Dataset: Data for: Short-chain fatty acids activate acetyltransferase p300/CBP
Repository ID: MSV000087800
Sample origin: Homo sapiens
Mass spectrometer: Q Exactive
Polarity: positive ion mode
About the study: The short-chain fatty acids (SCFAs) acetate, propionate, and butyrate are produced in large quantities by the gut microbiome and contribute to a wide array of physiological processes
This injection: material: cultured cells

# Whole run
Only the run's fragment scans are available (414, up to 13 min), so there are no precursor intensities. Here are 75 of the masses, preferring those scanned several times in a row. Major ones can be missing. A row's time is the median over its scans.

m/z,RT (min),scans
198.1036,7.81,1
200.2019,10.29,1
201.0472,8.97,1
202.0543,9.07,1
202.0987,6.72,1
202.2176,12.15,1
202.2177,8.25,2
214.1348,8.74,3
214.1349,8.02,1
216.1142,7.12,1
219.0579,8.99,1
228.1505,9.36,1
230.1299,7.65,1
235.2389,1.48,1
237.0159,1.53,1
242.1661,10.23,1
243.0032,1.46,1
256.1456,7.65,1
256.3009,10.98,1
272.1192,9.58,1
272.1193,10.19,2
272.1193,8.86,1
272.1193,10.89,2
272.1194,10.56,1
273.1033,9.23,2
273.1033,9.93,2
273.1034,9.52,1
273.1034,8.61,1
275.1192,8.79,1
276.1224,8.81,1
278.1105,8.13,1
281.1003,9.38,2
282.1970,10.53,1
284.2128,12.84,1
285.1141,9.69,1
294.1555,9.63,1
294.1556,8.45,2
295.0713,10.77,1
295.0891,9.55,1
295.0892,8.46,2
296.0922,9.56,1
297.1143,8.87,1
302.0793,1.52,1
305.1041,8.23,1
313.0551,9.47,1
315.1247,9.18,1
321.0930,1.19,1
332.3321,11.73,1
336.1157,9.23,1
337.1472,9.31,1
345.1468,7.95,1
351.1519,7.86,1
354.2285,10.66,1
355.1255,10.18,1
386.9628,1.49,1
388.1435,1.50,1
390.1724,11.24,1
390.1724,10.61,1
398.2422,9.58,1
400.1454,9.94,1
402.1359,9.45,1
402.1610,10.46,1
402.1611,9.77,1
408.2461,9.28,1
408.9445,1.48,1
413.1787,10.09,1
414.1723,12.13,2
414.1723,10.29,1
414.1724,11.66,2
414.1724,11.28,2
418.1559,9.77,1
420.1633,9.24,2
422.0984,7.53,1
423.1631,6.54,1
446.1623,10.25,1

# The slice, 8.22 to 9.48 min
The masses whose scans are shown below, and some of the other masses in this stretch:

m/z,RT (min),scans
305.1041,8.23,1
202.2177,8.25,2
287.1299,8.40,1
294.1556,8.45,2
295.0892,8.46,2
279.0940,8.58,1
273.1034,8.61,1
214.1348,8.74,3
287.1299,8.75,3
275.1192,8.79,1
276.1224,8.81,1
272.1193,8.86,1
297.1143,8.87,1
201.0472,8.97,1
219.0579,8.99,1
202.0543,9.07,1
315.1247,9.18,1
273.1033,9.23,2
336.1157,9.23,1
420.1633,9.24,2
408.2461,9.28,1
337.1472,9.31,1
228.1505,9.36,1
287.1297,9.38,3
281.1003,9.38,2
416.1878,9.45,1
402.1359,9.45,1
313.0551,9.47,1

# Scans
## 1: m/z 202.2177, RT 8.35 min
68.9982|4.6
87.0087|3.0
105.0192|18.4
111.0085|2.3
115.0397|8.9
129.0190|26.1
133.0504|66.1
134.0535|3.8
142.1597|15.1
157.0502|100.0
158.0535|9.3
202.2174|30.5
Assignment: Tentative composition C12H28NO+. This scan alone may not settle the call. Some main peaks are unassigned, so the spectrum may be mixed.

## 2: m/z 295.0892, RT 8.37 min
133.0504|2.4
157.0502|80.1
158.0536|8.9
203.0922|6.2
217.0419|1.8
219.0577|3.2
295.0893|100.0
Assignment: Tentative composition C18H16O2P+. This scan alone may not settle the call.

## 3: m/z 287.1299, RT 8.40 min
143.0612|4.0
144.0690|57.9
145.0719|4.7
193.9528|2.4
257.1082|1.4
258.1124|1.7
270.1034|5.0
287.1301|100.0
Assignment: Tentative composition C18H15N4+.
Annotated peaks: 287.1301 precursor | 270.1034 C18H12N3+ loss of NH3 | 144.0690 C9H8N2+• | 143.0612 C9H7N2+ loss of C9H8N2

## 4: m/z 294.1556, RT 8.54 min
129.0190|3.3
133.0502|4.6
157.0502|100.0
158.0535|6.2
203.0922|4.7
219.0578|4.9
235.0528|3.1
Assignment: [M+NH4]+ of C12H20O7, probably Triethyl citrate, CCOC(=O)CC(O)(CC(=O)OCC)C(=O)OCC. Class: Carboxylic acids and derivatives.
Annotated peaks: 203.0922 C9H15O5+ loss of C3H9NO2
Structure candidates for C12H20O7 [M+NH4]+, most likely first: 88% Triethyl citrate, CCOC(=O)CC(O)(CC(=O)OCC)C(=O)OCC | 12% none of these

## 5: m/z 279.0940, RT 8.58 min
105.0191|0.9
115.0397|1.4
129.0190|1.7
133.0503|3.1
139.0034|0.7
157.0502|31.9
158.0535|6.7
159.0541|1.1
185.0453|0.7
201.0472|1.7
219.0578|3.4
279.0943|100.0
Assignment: Tentative composition C18H16OP+.

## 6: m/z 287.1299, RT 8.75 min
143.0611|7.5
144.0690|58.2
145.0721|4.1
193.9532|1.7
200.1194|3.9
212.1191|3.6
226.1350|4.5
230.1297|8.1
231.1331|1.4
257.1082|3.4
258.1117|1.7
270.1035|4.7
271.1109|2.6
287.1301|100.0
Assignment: Tentative composition C18H15N4+.
Annotated peaks: 287.1301 precursor | 270.1035 C18H12N3+ loss of NH3 | 144.0690 C9H8N2+• | 143.0611 C9H7N2+ loss of C9H8N2

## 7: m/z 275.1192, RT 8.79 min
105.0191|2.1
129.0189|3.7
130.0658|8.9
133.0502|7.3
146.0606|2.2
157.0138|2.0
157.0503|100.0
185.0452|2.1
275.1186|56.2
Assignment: Fragments with one fitting formula: 130.0658 C9H8N+.

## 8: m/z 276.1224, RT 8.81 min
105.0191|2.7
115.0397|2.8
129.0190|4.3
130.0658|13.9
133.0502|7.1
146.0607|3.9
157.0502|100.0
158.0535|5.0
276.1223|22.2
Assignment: Tentative composition C13H19NNaO4+.
Annotated peaks: 276.1223 precursor | 130.0658 C9H8N+

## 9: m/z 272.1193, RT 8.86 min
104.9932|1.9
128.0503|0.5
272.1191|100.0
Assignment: Ion formula C18H14N3+; adduct and structure open. This scan alone may not settle the call.

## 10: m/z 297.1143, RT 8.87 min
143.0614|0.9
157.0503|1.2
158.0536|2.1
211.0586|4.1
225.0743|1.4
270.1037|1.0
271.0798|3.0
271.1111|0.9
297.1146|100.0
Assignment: Precursor loses HCN to 270.1037.

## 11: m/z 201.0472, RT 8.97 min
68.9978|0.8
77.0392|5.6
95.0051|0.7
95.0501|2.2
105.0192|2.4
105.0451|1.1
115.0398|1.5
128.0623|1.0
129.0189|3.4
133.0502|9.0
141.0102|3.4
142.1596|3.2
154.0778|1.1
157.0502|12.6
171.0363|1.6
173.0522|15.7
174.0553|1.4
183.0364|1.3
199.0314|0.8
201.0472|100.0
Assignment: Tentative composition C12H10OP+. This scan alone may not settle the call.

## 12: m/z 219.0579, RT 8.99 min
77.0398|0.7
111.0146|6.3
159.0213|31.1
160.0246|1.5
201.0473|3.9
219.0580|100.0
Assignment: Tentative composition C12H12O2P+.

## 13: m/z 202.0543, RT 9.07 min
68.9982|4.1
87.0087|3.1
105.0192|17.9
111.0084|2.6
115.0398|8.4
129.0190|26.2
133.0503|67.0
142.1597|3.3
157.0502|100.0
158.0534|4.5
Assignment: Fragments with one fitting formula: 115.0398 C5H7O3+.

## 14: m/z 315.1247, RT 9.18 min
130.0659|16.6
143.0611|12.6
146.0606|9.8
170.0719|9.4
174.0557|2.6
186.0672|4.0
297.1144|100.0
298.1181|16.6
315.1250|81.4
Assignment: Ion C19H15N4O+, likely [M+H]+ of C19H14N4O; structure open.
Annotated peaks: 315.1250 precursor | 297.1144 C19H13N4+ loss of H2O | 186.0672 C10H8N3O+ loss of C9H7N | 170.0719 C10H8N3+ loss of C9H7NO | 146.0606 C9H8NO+ loss of C10H7N3 | 143.0611 C9H7N2+ loss of C10H8N2O | 130.0659 C9H8N+ loss of C10H7N3O
Structure candidates for C19H14N4O [M+H]+, most likely first: 16% O=C(NNc1ccc2ccccc2n1)c1ccc2ccccc2n1 (in silico) | 84% none of these

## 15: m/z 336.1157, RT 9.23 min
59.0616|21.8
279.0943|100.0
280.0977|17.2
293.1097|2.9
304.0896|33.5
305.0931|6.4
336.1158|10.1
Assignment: Formula candidates: C19H15FN3O2+ 0.64. Top candidate: [M+H]+ of C19H14FN3O2. Under C19H15FN3O2+: fragments: 304.0896 C18H11FN3O+, 279.0943 C17H12FN2O+, 59.0616 C2H7N2+. Precursor loses CH4O to 304.0896.

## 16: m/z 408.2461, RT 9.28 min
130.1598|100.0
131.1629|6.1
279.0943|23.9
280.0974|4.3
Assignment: Formula candidates: C25H31FN3O+ 0.31. Fragments with one fitting formula: 130.1598 C8H20N+.

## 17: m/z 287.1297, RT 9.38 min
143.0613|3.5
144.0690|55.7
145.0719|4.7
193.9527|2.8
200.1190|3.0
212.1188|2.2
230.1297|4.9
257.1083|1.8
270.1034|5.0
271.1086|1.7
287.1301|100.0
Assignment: Tentative composition C18H15N4+.
Annotated peaks: 287.1301 precursor | 270.1034 C18H12N3+ loss of NH3 | 144.0690 C9H8N2+• | 143.0613 C9H7N2+ loss of C9H8N2

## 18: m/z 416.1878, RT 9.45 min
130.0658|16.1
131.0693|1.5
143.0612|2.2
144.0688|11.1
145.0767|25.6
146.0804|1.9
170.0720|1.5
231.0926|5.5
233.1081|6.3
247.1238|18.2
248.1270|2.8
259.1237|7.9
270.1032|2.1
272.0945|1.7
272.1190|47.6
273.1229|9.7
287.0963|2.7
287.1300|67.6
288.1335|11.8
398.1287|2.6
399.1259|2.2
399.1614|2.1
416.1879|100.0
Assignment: Fragments with one fitting formula: 145.0767 C9H9N2+, 130.0658 C9H8N+. Commonly read as 130.0658 (indole methylene), though other structures fit.

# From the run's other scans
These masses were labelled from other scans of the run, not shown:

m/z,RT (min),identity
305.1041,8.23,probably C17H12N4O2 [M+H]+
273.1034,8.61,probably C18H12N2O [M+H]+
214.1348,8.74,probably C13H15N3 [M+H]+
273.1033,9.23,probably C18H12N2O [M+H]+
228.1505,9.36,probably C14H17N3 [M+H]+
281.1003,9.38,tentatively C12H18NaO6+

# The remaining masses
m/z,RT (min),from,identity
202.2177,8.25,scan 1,tentatively C12H28NO+ (the spectrum may be mixed)
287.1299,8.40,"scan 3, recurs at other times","tentatively C18H15N4+ (perhaps background, or a peak's tail)"
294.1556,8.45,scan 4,"likely Triethyl citrate, C12H20O7 [M+NH4]+, usually a lab contaminant"
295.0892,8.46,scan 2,tentatively C18H16O2P+
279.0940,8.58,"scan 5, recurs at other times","tentatively C18H16OP+ (perhaps background, or a peak's tail)"
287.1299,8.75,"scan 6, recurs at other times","tentatively C18H15N4+ (perhaps background, or a peak's tail)"
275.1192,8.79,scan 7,unassigned
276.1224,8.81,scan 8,tentatively C13H19NNaO4+
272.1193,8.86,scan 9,probably C18H14N3+
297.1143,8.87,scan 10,unassigned
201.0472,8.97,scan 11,tentatively C12H10OP+
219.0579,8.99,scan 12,tentatively C12H12O2P+
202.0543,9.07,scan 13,unassigned
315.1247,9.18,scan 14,probably C19H14N4O [M+H]+
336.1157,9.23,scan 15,unassigned
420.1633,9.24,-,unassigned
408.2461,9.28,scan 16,unassigned
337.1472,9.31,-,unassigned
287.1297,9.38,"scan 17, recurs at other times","tentatively C18H15N4+ (perhaps background, or a peak's tail)"
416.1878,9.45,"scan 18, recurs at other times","unassigned (perhaps background, or a peak's tail)"
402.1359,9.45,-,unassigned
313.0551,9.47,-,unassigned